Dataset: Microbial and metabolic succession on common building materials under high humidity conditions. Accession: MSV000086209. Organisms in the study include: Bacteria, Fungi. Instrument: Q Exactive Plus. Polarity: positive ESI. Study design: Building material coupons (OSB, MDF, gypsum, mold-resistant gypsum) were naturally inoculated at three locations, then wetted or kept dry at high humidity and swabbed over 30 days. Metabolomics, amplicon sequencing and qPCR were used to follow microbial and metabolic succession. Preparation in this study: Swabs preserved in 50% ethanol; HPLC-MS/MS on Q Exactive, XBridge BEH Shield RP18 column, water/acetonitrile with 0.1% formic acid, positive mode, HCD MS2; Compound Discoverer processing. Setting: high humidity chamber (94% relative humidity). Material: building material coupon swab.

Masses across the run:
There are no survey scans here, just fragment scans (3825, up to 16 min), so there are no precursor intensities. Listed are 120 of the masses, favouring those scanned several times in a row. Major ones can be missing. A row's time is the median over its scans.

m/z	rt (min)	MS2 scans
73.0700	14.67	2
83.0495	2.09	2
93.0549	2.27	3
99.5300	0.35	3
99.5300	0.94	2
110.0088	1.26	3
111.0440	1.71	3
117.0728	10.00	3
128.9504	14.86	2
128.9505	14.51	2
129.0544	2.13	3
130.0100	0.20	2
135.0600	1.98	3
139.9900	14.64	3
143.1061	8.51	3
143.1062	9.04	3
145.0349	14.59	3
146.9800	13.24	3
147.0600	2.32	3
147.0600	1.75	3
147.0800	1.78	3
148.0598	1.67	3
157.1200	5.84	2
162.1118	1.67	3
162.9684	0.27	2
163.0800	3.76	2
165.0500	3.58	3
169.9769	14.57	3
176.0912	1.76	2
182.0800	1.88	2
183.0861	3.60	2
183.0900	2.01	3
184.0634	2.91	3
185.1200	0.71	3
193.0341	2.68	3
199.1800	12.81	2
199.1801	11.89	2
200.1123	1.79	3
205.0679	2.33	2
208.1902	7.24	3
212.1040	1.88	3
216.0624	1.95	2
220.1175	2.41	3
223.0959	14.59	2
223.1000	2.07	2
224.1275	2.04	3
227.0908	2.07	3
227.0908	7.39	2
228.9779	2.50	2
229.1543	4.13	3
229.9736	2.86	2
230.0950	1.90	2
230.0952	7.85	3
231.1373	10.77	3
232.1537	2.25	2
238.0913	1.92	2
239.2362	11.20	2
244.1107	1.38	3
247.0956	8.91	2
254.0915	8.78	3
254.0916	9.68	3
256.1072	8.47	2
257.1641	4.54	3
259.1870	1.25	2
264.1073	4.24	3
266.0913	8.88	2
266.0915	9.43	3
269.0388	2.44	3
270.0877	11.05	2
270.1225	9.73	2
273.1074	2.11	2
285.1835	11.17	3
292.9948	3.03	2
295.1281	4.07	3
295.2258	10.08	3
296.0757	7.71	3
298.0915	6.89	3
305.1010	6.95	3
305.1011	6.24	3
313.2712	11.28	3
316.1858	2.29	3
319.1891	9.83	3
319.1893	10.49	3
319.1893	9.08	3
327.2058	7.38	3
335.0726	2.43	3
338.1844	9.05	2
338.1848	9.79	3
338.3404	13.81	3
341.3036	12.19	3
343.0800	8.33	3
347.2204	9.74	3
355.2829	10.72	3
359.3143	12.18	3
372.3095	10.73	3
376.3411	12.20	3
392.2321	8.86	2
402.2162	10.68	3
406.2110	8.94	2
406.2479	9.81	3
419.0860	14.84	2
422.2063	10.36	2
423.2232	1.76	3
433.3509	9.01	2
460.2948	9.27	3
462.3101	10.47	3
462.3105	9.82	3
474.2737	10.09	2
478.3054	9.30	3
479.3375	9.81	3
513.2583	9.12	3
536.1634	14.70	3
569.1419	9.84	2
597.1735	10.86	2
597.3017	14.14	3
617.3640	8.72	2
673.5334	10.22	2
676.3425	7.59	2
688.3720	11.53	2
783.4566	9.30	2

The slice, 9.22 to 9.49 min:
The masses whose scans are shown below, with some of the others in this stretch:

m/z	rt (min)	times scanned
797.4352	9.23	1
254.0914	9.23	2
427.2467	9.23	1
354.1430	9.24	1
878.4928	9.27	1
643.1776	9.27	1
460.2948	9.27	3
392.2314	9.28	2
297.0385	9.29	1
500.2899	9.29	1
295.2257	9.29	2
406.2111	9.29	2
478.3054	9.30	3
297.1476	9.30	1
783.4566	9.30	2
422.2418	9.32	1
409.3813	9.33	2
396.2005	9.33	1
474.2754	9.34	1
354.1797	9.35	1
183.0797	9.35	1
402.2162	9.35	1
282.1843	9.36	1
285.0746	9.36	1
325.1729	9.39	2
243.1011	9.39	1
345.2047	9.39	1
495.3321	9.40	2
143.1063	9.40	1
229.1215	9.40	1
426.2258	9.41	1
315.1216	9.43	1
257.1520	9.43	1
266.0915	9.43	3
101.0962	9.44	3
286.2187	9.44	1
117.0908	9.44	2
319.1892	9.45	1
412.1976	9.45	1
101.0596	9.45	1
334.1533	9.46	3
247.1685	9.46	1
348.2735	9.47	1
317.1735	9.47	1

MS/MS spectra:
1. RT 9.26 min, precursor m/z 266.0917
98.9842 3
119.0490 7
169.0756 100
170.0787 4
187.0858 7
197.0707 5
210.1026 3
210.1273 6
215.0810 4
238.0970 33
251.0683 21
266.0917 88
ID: Composition C15H12N3O2+; not identified further. May be an in-source fragment.
Peaks:
m/z 119.0490 C8H7O+
m/z 169.0756 C11H9N2+ loss of C4H3NO2
m/z 197.0707 C12H9N2O+ loss of C3H3NO
m/z 238.0970 C14H12N3O+ loss of CO
m/z 251.0683 C14H9N3O2+•
m/z 266.0917 C15H12N3O2+ (precursor)

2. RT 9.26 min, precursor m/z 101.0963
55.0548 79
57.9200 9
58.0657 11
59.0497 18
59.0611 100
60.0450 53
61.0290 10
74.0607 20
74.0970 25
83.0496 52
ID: Ion C6H13O+, likely [M+H]+ of C6H12O; structure open. Some main peaks are unassigned, so the spectrum may be mixed.

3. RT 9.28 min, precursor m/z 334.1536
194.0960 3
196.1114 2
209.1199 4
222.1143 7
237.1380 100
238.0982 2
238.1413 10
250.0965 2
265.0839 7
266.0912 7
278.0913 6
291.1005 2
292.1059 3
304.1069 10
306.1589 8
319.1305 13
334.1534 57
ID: Composition C20H20N3O2+; not identified further. May be an in-source fragment.
Peaks:
m/z 237.1380 C16H17N2+ loss of C4H3NO2
m/z 266.0912 C15H12N3O2+ loss of C5H8
m/z 278.0913 C16H12N3O2+ loss of C4H8
m/z 304.1069 C18H14N3O2+ loss of C2H6
m/z 306.1589 C19H20N3O+ loss of CO
m/z 319.1305 C19H17N3O2+•
m/z 334.1534 C20H20N3O2+ (precursor)

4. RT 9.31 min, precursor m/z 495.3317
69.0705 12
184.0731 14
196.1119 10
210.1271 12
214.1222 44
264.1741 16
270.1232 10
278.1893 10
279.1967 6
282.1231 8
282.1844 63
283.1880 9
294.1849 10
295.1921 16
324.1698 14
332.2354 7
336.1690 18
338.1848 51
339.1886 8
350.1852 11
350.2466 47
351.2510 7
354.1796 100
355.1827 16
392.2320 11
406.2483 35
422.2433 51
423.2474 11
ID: Tentatively 29-hydroxyechinulin, C=CC(C)(C)c1[nH]c2c(CC=C(C)CO)cc(CC=C(C)C)cc2c1CC1NC(=O)C(C)NC1=O or a related isomer (C29H39N3O3, [M+NH4]+).
Peaks:
m/z 69.0705 C5H9+
m/z 196.1119 C14H14N+
m/z 210.1271 C15H16N+
m/z 214.1222 C14H16NO+
m/z 264.1741 C19H22N+
m/z 270.1232 C15H16N3O2+
m/z 278.1893 C20H24N+
m/z 282.1231 C16H16N3O2+
m/z 282.1844 C19H24NO+
m/z 294.1849 C20H24NO+
m/z 295.1921 C18H23N4+
m/z 324.1698 C19H22N3O2+
m/z 336.1690 C20H22N3O2+
m/z 338.1848 C20H24N3O2+
m/z 350.1852 C21H24N3O2+
m/z 354.1796 C20H24N3O3+
m/z 392.2320 C24H30N3O2+
m/z 406.2483 C25H32N3O2+ loss of C4H11NO
m/z 422.2433 C25H32N3O3+ loss of C4H11N
Structure candidates for C29H39N3O3 [M+NH4]+, most likely first:
29-hydroxyechinulin, C=CC(C)(C)c1[nH]c2c(CC=C(C)CO)cc(CC=C(C)C)cc2c1CC1NC(=O)C(C)NC1=O 11%
not listed 89%

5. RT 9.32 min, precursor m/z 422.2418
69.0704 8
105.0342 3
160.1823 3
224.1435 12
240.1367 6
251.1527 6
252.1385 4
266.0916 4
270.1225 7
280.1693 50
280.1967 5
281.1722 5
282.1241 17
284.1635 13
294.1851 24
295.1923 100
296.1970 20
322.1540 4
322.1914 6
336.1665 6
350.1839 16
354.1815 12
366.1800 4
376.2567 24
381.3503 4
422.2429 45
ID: Losses from the precursor: C5H8 to 354.1815. Low-mass fragments fit 69.0704 C5H9+. No formula scored well. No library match.

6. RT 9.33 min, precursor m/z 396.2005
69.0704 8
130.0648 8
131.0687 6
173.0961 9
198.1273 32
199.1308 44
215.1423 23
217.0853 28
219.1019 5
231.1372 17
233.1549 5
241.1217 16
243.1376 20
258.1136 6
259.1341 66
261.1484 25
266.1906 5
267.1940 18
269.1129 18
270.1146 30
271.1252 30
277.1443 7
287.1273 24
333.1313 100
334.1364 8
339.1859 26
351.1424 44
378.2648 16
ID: Composition C20H30NO7+; not identified further.

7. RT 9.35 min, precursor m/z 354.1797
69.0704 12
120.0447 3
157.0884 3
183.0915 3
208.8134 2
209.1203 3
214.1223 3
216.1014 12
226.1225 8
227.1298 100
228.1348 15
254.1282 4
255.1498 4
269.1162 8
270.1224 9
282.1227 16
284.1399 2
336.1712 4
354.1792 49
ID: Ion formula probably C20H24N3O3+.
Peaks:
m/z 69.0704 C5H9+
m/z 216.1014 C13H14NO2+
m/z 226.1225 C15H16NO+
m/z 227.1298 C15H17NO+•
m/z 255.1498 C16H19N2O+ loss of C4H5NO2
m/z 269.1162 C17H17O3+ loss of C3H7N3
m/z 282.1227 C16H16N3O2+ loss of C4H8O
m/z 354.1792 C20H24N3O3+ (precursor)

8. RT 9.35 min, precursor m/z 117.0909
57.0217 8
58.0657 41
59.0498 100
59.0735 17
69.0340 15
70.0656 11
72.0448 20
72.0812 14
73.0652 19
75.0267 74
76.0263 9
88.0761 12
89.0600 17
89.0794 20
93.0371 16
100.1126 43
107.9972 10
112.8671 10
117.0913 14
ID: Possibly a dimer of the ion at 59.0498. Losses from the precursor: C2H4 to 89.0600. Low-mass fragments fit 89.0600 C4H9O2+, 88.0761 C4H10NO+, 73.0652 C4H9O+, 72.0812 C4H10N+, 72.0448 C3H6NO+, 70.0656 C4H8N+, 59.0498 C3H7O+, 58.0657 C3H8N+. Often a marker: 89.0600 (polyethylene glycol unit); isomers are possible. No formula scored well. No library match.

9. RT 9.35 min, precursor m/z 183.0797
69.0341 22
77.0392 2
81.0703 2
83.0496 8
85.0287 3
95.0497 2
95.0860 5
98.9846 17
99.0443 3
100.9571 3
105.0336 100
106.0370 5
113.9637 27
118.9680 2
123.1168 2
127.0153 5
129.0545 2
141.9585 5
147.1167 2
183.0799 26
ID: Likely Benzophenone, O=C(c1ccccc1)c1ccccc1 (C13H10O, [M+H]+).
Peaks:
m/z 69.0341 C4H5O+
m/z 83.0496 C5H7O+
m/z 105.0336 C7H5O+ benzoyl
m/z 183.0799 C13H11O+ (precursor)
Structure candidates for C13H10O [M+H]+, most likely first:
Benzophenone, O=C(c1ccccc1)c1ccccc1 80%
1-phenylhepta-3,5-diyn-1-one, CC#CC#CCC(=O)c1ccccc1 4%
not listed 16%

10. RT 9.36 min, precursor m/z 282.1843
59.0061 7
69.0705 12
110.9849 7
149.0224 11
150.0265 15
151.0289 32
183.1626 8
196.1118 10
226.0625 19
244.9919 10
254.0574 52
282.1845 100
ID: Ion formula probably C19H24NO+. May be an in-source fragment.

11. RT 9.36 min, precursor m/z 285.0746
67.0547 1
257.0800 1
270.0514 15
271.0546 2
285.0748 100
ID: Ion C16H13O5+, likely [M+H]+ of C16H12O5; structure open.
Peaks:
m/z 67.0547 C5H7+
m/z 270.0514 C15H10O5+•
m/z 285.0748 C16H13O5+ (precursor)
Structure candidates for C16H12O5 [M+H]+, most likely first:
Galangin 3-methyl ether, COc1c(-c2ccccc2)oc2cc(O)cc(O)c2c1=O 30%
wogonin, COc1c(O)cc(O)c2c(=O)cc(-c3ccccc3)oc12 3%
not listed 67%

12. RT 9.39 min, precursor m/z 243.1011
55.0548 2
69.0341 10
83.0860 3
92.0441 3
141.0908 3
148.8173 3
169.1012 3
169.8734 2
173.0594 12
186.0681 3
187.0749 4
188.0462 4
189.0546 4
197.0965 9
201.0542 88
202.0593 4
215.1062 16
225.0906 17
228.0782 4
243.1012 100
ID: Composition C15H15O3+; not identified further.
Peaks:
m/z 69.0341 C4H5O+
m/z 173.0594 C11H9O2+ loss of C4H6O
m/z 187.0749 C12H11O2+ loss of C3H4O
m/z 189.0546 C11H9O3+ loss of C4H6
m/z 197.0965 C14H13O+ loss of CH2O2
m/z 201.0542 C12H9O3+ loss of C3H6
m/z 215.1062 C14H15O2+ loss of CO
m/z 225.0906 C15H13O2+ loss of H2O
m/z 243.1012 C15H15O3+ (precursor)

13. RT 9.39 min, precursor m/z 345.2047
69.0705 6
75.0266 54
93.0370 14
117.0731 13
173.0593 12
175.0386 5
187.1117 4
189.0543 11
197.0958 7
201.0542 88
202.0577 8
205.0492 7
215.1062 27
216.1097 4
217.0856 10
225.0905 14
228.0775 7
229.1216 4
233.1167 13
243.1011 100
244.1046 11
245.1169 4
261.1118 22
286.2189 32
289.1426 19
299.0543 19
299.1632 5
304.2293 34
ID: Ion C21H29O4+, likely [M+H]+ of C21H28O4; structure open.
Peaks:
m/z 69.0705 C5H9+
m/z 173.0593 C11H9O2+
m/z 175.0386 C10H7O3+
m/z 187.1117 C13H15O+
m/z 189.0543 C11H9O3+
m/z 197.0958 C14H13O+
m/z 201.0542 C12H9O3+
m/z 205.0492 C11H9O4+
m/z 215.1062 C14H15O2+
m/z 217.0856 C13H13O3+
m/z 229.1216 C15H17O2+
m/z 233.1167 C14H17O3+
m/z 243.1011 C15H15O3+
m/z 245.1169 C15H17O3+
m/z 261.1118 C15H17O4+ loss of C6H12
m/z 289.1426 C17H21O4+ loss of C4H8
m/z 299.1632 C19H23O3+ loss of C2H6O

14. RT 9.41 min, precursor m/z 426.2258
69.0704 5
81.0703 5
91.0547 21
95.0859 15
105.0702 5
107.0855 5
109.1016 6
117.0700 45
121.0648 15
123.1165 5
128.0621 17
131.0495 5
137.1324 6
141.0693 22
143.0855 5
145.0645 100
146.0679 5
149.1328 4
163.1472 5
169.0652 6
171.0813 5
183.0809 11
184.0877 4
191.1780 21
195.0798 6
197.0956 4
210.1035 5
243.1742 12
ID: Ion formula probably C25H32NO5+.
Peaks:
m/z 69.0704 C5H9+
m/z 81.0703 C6H9+
m/z 91.0547 C7H7+
m/z 95.0859 C7H11+
m/z 105.0702 C8H9+
m/z 107.0855 C8H11+
m/z 109.1016 C8H13+
m/z 117.0700 C9H9+
m/z 121.0648 C8H9O+
m/z 123.1165 C9H15+
m/z 128.0621 C10H8+•
m/z 131.0495 C9H7O+
m/z 137.1324 C10H17+
m/z 141.0693 C11H9+
m/z 143.0855 C11H11+
m/z 145.0645 C10H9O+
m/z 149.1328 C11H17+
m/z 163.1472 C12H19+
m/z 169.0652 C12H9O+
m/z 171.0813 C12H11O+
m/z 183.0809 C13H11O+
m/z 195.0798 C14H11O+
m/z 197.0956 C14H13O+
m/z 243.1742 C17H23O+
Structure candidates for C25H28O5 [M+NH4]+, most likely first:
C=C1C(=O)OC2C1CCC(COC(=O)C=Cc1ccccc1C)=CCCC1(C)OC21 7%
C=C1C(=O)OC2C1CCC(COC(=O)C=Cc1ccc(C)cc1)=CCCC1(C)OC21 3%
not listed 90%

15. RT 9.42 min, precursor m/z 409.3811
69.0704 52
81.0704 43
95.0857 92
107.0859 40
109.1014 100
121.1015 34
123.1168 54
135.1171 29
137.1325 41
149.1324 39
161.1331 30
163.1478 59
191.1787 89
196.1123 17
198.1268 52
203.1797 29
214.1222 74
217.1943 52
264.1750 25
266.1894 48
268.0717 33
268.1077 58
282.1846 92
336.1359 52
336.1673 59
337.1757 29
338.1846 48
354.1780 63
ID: Composition C30H49+; not identified further.
Peaks:
m/z 69.0704 C5H9+
m/z 81.0704 C6H9+
m/z 95.0857 C7H11+
m/z 107.0859 C8H11+
m/z 109.1014 C8H13+
m/z 121.1015 C9H13+
m/z 123.1168 C9H15+
m/z 135.1171 C10H15+
m/z 137.1325 C10H17+
m/z 149.1324 C11H17+
m/z 161.1331 C12H17+
m/z 163.1478 C12H19+
m/z 191.1787 C14H23+
m/z 203.1797 C15H23+
m/z 217.1943 C16H25+

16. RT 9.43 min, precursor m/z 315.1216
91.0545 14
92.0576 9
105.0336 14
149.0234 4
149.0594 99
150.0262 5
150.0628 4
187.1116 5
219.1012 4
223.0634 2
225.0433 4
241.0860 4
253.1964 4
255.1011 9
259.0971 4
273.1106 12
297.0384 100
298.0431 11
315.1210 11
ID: Ion formula probably C18H19O5+.
Peaks:
m/z 91.0545 C7H7+
m/z 105.0336 C7H5O+
m/z 149.0234 C8H5O3+
m/z 149.0594 C9H9O2+
m/z 187.1116 C13H15O+
m/z 241.0860 C15H13O3+ loss of C3H6O2
m/z 255.1011 C16H15O3+ loss of C2H4O2
m/z 259.0971 C15H15O4+ loss of C3H4O
m/z 315.1210 C18H19O5+ (precursor)
Structure candidates for C18H18O5 [M+H]+, most likely first:
Diethylene glycol dibenzoate, O=C(OCCOCCOC(=O)c1ccccc1)c1ccccc1 36%
not listed 64%

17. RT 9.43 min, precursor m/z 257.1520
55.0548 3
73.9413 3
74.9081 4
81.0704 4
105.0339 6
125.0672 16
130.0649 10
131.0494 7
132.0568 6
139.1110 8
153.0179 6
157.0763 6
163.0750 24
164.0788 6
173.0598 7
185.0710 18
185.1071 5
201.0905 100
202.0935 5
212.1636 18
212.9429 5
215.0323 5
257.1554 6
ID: Ion formula probably C17H21O2+. A better scan would help confirm this.
Peaks:
m/z 105.0339 C7H5O+
m/z 131.0494 C9H7O+
m/z 139.1110 C9H15O+
m/z 163.0750 C10H11O2+ loss of C7H10
m/z 173.0598 C11H9O2+ loss of C6H12
m/z 201.0905 C13H13O2+ loss of C4H8
m/z 257.1554 C17H21O2+ (precursor)
Structure candidates for C17H20O2 [M+H]+, most likely first:
3-phenyladamantane-1-carboxylic acid, O=C(O)C12CC3CC(C1)CC(c1ccccc1)(C3)C2 11%
(1-phenyl-2-adamantyl) formate, O=COC1C2CC3CC(C2)CC1(c1ccccc1)C3 5%
not listed 84%

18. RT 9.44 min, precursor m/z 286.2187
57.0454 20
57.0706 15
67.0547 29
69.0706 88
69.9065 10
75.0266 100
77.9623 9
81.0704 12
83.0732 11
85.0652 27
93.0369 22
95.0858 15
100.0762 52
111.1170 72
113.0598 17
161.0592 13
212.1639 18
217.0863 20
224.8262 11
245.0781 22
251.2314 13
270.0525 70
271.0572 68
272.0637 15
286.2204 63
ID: Candidate ion formulas, none certain: C16H32NOS+, score 0.51. Top candidate: [M+H]+ of C16H31NOS. Under C16H32NOS+: peaks explained: 111.1170 C8H15+, 100.0762 C5H10NO+, 95.0858 C7H11+, 93.0369 C3H9OS+, 85.0652 C5H9O+, 81.0704 C6H9+, 75.0266 C3H7S+, 69.0706 C5H9+, 67.0547 C5H7+, 57.0706 C4H9+. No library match.

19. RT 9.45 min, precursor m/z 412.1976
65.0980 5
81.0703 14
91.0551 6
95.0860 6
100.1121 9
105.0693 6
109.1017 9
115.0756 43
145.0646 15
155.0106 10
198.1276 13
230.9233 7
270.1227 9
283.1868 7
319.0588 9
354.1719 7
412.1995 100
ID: Ion C24H27N3NaO2+, likely [M+Na]+ of C24H27N3O2; structure open. This ion alone may not settle the call.
Peaks:
m/z 81.0703 C6H9+
m/z 91.0551 C7H7+
m/z 95.0860 C7H11+
m/z 100.1121 C6H14N+
m/z 105.0693 C8H9+
m/z 109.1017 C8H13+
m/z 115.0756 C6H11O2+
m/z 145.0646 C10H9O+
m/z 198.1276 C14H16N+
m/z 270.1227 C15H16N3O2+
m/z 354.1719 C24H22N2O+•
m/z 412.1995 C24H27N3NaO2+ (precursor)

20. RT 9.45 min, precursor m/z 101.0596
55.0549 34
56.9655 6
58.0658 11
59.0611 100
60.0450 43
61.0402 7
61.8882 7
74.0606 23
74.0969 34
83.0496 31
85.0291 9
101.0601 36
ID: Composition C5H9O2+; not identified further. Some main peaks are unassigned, so the spectrum may be mixed.

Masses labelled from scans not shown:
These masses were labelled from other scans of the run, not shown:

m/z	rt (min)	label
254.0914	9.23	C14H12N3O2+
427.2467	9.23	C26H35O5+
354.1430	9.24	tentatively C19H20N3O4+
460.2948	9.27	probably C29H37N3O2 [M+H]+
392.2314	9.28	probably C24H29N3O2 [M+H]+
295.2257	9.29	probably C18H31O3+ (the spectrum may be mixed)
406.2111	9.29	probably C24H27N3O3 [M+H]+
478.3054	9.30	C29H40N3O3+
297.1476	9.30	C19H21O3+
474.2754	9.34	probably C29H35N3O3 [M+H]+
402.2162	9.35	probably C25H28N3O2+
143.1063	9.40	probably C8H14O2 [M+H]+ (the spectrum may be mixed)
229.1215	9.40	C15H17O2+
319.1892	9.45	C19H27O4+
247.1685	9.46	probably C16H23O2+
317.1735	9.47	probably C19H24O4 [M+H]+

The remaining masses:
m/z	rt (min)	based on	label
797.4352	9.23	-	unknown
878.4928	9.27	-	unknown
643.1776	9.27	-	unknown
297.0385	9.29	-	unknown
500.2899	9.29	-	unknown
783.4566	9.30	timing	probably [2M+H]+ of the molecule that gives 392.2314 (C24H29N3O2)
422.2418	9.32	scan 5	unknown
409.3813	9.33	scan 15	C30H49+
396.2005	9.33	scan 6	probably C20H30NO7+
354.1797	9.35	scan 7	tentatively C20H24N3O3+
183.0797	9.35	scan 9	likely Benzophenone, C13H10O [M+H]+, usually a lab contaminant
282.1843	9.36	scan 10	tentatively C19H24NO+
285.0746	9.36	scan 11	probably C16H12O5 [M+H]+
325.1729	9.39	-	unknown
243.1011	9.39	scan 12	C15H15O3+
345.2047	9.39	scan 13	probably C21H28O4 [M+H]+
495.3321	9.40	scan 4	tentatively 29-hydroxyechinulin or an isomer, C29H39N3O3 [M+NH4]+
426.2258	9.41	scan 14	tentatively C25H32NO5+
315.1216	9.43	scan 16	tentatively C18H19O5+
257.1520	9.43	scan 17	tentatively C17H21O2+
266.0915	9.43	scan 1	C15H12N3O2+
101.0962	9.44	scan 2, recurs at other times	probably C6H12O [M+H]+ (the spectrum may be mixed) (perhaps background, or a peak's tail)
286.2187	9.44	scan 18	unknown
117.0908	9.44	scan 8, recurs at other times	unknown (perhaps background, or a peak's tail)
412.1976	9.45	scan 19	probably C24H27N3O2 [M+Na]+
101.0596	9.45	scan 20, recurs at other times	probably C5H9O2+ (the spectrum may be mixed) (perhaps background, or a peak's tail)
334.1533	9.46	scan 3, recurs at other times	probably C20H20N3O2+ (perhaps background, or a peak's tail)
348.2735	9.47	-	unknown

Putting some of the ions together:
- At 9.28 min, 2 masses probably come from one molecule, C24H29N3O2: 392.2314 [M+H]+ and 783.4566 [2M+H]+.